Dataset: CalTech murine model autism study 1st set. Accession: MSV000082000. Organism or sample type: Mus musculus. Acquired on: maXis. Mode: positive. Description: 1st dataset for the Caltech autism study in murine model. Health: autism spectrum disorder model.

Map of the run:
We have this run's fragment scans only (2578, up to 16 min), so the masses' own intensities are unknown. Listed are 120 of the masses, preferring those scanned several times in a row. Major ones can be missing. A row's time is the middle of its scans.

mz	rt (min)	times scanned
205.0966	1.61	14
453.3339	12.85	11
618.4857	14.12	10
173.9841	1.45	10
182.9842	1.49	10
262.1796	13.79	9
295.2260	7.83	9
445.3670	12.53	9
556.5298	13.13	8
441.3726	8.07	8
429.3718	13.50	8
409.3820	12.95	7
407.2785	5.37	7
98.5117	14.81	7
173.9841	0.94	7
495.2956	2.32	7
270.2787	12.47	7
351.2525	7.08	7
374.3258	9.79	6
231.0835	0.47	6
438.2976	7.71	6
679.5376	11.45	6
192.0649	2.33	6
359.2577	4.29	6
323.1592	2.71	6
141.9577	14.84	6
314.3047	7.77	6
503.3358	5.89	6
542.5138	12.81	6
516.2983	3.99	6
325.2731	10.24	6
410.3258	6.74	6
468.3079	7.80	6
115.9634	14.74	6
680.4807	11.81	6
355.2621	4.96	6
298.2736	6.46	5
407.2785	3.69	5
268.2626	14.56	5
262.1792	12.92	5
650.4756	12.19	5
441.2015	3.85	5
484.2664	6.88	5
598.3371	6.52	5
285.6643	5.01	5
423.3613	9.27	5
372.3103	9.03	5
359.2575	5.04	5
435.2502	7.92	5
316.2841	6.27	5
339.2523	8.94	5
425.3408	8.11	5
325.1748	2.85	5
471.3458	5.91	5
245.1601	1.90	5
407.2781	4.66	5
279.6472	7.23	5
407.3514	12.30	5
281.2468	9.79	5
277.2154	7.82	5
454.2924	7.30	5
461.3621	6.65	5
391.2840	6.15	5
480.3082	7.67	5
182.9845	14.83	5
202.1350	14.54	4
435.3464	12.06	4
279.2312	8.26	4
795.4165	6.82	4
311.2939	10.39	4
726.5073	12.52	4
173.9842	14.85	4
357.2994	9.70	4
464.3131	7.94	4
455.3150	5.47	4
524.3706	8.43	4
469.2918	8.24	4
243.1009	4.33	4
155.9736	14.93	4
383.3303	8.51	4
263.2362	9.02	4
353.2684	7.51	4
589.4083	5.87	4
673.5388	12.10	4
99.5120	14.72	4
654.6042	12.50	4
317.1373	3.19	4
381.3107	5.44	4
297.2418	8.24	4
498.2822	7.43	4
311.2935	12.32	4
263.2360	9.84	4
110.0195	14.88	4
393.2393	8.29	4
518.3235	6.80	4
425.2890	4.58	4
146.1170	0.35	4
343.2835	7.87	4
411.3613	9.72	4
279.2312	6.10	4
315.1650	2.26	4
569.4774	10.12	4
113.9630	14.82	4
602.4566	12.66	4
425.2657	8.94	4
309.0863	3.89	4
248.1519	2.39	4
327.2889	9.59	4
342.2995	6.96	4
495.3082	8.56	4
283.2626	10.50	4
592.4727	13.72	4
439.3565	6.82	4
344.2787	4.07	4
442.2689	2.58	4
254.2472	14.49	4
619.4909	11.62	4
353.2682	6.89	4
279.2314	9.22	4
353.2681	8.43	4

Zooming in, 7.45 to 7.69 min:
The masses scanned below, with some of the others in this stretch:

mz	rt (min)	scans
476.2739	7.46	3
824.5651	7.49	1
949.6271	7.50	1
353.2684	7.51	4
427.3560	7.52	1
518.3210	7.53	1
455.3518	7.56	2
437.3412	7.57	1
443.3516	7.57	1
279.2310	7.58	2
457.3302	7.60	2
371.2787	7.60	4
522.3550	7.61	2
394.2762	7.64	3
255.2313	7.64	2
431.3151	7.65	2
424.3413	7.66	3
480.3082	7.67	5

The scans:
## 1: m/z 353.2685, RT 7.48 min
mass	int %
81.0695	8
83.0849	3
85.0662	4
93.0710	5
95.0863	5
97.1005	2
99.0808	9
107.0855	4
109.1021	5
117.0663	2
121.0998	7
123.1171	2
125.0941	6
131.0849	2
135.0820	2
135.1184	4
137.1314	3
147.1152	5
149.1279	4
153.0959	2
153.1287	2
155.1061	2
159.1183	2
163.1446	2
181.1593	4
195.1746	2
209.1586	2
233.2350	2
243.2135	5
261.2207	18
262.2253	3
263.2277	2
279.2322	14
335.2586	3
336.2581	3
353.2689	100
Composition C21H37O4+; not identified further. A better scan would help confirm this.

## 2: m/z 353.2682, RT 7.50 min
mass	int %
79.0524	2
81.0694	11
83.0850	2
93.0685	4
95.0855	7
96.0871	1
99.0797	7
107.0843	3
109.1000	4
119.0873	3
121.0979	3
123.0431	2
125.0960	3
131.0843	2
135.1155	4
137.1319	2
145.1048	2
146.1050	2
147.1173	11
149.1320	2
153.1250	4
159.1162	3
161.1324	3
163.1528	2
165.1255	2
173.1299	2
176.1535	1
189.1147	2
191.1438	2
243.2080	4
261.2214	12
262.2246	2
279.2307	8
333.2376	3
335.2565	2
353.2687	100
Composition C21H37O4+; not identified further.
Annotated peaks: m/z 81.0694 C6H9+ | m/z 83.0850 C6H11+ | m/z 93.0685 C7H9+ | m/z 95.0855 C7H11+ | m/z 99.0797 C6H11O+ | m/z 107.0843 C8H11+ | m/z 109.1000 C8H13+ | m/z 123.0431 C7H7O2+ | m/z 125.0960 C8H13O+ | m/z 131.0843 C10H11+ | m/z 135.1155 C10H15+ | m/z 137.1319 C10H17+ | m/z 149.1320 C11H17+ | m/z 159.1162 C12H15+ | m/z 161.1324 C12H17+ | m/z 279.2307 C18H31O2+ | m/z 335.2565 C21H35O3+ | m/z 353.2687 C21H37O4+ precursor

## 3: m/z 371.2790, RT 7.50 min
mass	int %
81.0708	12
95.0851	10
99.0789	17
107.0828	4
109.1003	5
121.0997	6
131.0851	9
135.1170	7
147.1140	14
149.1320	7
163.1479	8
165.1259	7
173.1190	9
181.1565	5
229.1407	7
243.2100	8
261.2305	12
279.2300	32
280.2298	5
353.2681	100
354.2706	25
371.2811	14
Ion formula probably C21H39O5+. A better scan would help confirm this.
Annotated peaks: m/z 95.0851 C7H11+ | m/z 109.1003 C8H13+ | m/z 121.0997 C9H13+ | m/z 131.0851 C10H11+ | m/z 135.1170 C10H15+ | m/z 149.1320 C11H17+ | m/z 163.1479 C12H19+ | m/z 165.1259 C11H17O+ | m/z 243.2100 C18H27+ | m/z 279.2300 C18H31O2+ | m/z 353.2681 C21H37O4+ | m/z 371.2811 C21H39O5+ precursor

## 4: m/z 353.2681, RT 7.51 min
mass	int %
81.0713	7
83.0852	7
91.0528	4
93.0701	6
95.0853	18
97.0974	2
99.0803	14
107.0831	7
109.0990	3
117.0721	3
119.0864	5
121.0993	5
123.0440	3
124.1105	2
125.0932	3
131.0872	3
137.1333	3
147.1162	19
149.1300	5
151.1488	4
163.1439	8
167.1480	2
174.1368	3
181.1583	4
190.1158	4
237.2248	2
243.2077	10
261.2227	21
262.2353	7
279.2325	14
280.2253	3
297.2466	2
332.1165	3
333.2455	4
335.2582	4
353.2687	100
Composition C21H37O4+; not identified further. A better scan would help confirm this.

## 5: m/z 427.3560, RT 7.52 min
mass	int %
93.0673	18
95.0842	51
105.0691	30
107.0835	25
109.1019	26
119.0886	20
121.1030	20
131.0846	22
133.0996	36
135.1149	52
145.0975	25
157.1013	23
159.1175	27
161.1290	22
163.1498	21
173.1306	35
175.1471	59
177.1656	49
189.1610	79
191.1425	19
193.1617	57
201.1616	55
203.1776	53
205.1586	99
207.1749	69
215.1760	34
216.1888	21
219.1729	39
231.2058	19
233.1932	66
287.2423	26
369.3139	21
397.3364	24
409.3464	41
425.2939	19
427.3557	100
Composition C29H47O2+; not identified further. A better scan would help confirm this. Much of the strong signal is not assigned to this ion.

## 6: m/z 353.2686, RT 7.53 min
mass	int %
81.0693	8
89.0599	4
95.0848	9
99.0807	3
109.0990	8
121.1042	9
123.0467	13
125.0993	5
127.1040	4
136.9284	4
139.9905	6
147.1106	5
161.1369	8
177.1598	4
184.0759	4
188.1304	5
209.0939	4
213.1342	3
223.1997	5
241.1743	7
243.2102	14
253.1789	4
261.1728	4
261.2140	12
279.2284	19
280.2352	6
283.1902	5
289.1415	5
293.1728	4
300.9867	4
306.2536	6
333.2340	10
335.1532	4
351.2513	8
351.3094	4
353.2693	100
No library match. No confident formula. Fragments with one fitting formula: 99.0807 C6H11O+, 95.0848 C7H11+, 89.0599 C4H9O2+, 81.0693 C6H9+. Commonly read as 89.0599 (polyethylene glycol unit), though other structures fit.

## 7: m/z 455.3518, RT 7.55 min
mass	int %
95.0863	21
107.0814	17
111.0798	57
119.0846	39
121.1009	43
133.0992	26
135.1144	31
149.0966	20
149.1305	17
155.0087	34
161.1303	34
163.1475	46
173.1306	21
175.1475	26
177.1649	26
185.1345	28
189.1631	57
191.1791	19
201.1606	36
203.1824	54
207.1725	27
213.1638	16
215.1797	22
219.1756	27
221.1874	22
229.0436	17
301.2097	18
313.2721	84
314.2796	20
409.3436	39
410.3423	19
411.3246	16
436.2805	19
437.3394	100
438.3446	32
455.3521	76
Likely formula C30H46O3 ([M+H]+, ion C30H47O3+).

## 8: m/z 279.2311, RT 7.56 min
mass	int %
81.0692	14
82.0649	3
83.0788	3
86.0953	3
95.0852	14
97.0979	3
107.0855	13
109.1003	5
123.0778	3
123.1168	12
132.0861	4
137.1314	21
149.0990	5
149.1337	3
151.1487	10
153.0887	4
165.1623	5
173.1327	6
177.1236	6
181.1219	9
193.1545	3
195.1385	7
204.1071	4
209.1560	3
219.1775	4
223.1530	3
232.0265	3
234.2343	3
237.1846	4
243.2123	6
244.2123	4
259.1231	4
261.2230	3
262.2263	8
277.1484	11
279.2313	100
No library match. No confident formula. Neutral losses: C3H6 to 237.1846. Fragments with one fitting formula: 137.1314 C10H17+, 123.1168 C9H15+, 109.1003 C8H13+, 107.0855 C8H11+, 95.0852 C7H11+, 81.0692 C6H9+.

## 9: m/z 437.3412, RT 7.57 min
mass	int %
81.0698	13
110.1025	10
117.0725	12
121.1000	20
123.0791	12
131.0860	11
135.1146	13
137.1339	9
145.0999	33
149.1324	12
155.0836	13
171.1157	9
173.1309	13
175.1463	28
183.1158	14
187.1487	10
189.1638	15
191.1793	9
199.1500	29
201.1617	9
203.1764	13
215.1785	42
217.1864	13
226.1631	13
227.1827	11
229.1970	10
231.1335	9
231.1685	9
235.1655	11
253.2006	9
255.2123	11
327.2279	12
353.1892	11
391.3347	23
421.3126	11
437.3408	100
Ion formula probably C30H45O2+.

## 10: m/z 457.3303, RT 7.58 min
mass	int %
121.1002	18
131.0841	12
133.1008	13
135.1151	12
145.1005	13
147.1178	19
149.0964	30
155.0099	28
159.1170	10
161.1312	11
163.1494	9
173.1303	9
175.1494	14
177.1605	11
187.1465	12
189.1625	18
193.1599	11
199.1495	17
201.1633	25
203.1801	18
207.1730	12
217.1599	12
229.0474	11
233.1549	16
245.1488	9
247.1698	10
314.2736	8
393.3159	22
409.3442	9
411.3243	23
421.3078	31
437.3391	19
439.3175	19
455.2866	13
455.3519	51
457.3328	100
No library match. No confident formula. Neutral losses: 2 H2O to 421.3078, CH2O2 to 411.3243. Fragments with one fitting formula: 161.1312 C12H17+, 145.1005 C11H13+, 133.1008 C10H13+, 121.1002 C9H13+.

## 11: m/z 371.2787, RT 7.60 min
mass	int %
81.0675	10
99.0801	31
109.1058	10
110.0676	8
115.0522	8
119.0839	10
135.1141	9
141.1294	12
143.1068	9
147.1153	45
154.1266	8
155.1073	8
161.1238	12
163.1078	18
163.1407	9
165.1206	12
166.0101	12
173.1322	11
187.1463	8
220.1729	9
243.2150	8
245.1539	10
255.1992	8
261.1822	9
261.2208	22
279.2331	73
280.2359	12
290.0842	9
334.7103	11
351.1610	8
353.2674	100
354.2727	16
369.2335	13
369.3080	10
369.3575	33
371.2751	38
Composition C21H39O5+; not identified further.

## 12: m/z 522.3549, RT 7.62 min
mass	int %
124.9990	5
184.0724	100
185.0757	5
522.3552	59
Composition C26H53NO7P+; not identified further. Class: Glycerophospholipids.
Annotated peaks: m/z 124.9990 C2H6O4P+ | m/z 184.0724 C5H15NO4P+ | m/z 522.3552 C26H53NO7P+ precursor

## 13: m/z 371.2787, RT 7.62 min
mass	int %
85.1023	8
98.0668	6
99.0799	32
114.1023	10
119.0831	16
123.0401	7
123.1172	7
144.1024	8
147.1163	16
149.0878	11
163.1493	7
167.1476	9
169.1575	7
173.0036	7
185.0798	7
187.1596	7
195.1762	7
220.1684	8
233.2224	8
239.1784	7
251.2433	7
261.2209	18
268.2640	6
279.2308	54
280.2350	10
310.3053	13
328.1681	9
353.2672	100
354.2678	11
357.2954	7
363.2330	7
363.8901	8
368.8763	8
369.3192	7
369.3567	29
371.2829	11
Ion formula probably C21H39O5+.
Annotated peaks: m/z 99.0799 C6H11O+ | m/z 123.1172 C9H15+ | m/z 147.1163 C11H15+ | m/z 169.1575 C11H21O+ | m/z 185.0798 C9H13O4+ | m/z 239.1784 C18H23+ | m/z 261.2209 C18H29O+ | m/z 279.2308 C18H31O2+ | m/z 353.2672 C21H37O4+

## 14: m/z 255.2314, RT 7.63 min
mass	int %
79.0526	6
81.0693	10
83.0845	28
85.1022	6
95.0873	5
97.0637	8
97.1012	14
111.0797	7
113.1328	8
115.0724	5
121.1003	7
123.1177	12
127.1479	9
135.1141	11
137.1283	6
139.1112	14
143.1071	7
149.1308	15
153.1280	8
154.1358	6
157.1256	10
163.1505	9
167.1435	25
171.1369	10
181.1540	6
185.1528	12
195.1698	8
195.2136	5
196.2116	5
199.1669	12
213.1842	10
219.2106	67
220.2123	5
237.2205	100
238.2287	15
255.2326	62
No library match. Candidate ion formulas, none certain: C16H31O2+ 0.95. Assuming C16H31O2+: assigned ions: 237.2205 C16H29O+, 219.2106 C16H27+, 213.1842 C13H25O2+, 185.1528 C11H21O2+, 171.1369 C10H19O2+, 139.1112 C9H15O+, 127.1479 C9H19+, 121.1003 C9H13+, 113.1328 C8H17+, 111.0797 C7H11O+, 97.1012 C7H13+, 97.0637 C6H9O+, 83.0845 C6H11+, 81.0693 C6H9+. Neutral losses: H2O to 237.2205, 2 H2O to 219.2106.

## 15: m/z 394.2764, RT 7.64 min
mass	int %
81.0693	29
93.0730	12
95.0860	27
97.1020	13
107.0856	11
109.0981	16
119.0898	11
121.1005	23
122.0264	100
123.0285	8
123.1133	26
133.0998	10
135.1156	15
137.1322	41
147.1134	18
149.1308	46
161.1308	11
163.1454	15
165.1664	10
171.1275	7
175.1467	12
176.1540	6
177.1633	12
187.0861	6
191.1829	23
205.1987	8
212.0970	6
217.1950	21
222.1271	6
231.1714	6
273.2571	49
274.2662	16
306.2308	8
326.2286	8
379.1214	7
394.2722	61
Tentatively S-geranylgeranyl-cysteine, CC(C)=CCCC(C)=CCCC(C)=CCCC(C)=CCSCC(N)C(=O)O or a related isomer (C23H39NO2S, [M+H]+). Class: Prenol lipids.
Possible structures for C23H39NO2S [M+H]+ (probability): S-geranylgeranyl-cysteine, CC(C)=CCCC(C)=CCCC(C)=CCCC(C)=CCSCC(N)C(=O)O (0.33) | CC(C)=CCCC(C)=CCC(C=C(C)CCC=C(C)C)SCC(N)C(=O)O (0.06) | CC(C)=CCCC(C)=CCCC(C)=CCCC(C)=CCNC(CS)C(=O)O (0.05) | CC(C)=CCCC(C)=CCCC(C)=CCCC(C)=CCOC(=O)C(N)CS (0.03) | not listed (0.53)
Annotated peaks: m/z 81.0693 C6H9+ | m/z 95.0860 C7H11+ | m/z 107.0856 C8H11+ | m/z 121.1005 C9H13+ | m/z 122.0264 C3H8NO2S+ | m/z 133.0998 C10H13+ | m/z 135.1156 C10H15+ | m/z 137.1322 C10H17+ | m/z 149.1308 C11H17+ | m/z 161.1308 C12H17+ | m/z 175.1467 C13H19+ | m/z 177.1633 C13H21+ | m/z 217.1950 C16H25+ | m/z 273.2571 C20H33+ | m/z 394.2722 C23H40NO2S+ precursor

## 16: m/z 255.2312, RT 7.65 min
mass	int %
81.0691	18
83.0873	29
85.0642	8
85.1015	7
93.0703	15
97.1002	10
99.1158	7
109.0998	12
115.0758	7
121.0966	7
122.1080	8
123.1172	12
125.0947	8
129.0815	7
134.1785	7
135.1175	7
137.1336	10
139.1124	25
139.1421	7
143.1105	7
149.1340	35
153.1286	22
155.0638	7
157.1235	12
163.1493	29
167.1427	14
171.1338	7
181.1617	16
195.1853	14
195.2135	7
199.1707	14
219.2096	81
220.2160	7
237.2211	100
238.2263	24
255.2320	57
Composition C16H31O2+; not identified further.
Annotated peaks: m/z 81.0691 C6H9+ | m/z 85.0642 C5H9O+ | m/z 85.1015 C6H13+ | m/z 93.0703 C7H9+ | m/z 97.1002 C7H13+ | m/z 99.1158 C7H15+ | m/z 109.0998 C8H13+ | m/z 115.0758 C6H11O2+ | m/z 123.1172 C9H15+ | m/z 125.0947 C8H13O+ | m/z 167.1427 C11H19O+ | m/z 219.2096 C16H27+ | m/z 237.2211 C16H29O+ | m/z 255.2320 C16H31O2+ precursor

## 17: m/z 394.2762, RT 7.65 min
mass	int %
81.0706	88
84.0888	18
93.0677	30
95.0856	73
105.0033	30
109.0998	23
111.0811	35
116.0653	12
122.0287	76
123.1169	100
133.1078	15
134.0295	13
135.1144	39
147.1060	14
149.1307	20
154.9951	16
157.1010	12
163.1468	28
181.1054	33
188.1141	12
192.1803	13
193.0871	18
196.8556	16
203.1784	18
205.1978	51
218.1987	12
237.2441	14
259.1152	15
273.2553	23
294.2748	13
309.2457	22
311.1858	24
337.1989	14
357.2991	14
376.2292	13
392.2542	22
Ion formula probably C23H40NO2S+.

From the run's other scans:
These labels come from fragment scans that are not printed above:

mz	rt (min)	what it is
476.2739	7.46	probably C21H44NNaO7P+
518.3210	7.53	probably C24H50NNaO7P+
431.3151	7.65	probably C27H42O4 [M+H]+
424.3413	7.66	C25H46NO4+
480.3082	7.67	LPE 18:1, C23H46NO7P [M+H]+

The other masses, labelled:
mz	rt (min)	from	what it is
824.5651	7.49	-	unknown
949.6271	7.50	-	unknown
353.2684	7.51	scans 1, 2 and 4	probably C21H37O4+
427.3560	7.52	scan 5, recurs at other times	probably C29H47O2+ (the spectrum may be mixed) (perhaps background, or a peak's tail)
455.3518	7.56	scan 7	probably C30H46O3 [M+H]+
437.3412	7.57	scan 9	tentatively C30H45O2+
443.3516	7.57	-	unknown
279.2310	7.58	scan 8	unknown
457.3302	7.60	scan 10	unknown
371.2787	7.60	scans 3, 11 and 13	tentatively C21H39O5+
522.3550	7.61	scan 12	C26H53NO7P+
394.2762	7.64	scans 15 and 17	tentatively S-geranylgeranyl-cysteine or an isomer, C23H39NO2S [M+H]+
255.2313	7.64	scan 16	C16H31O2+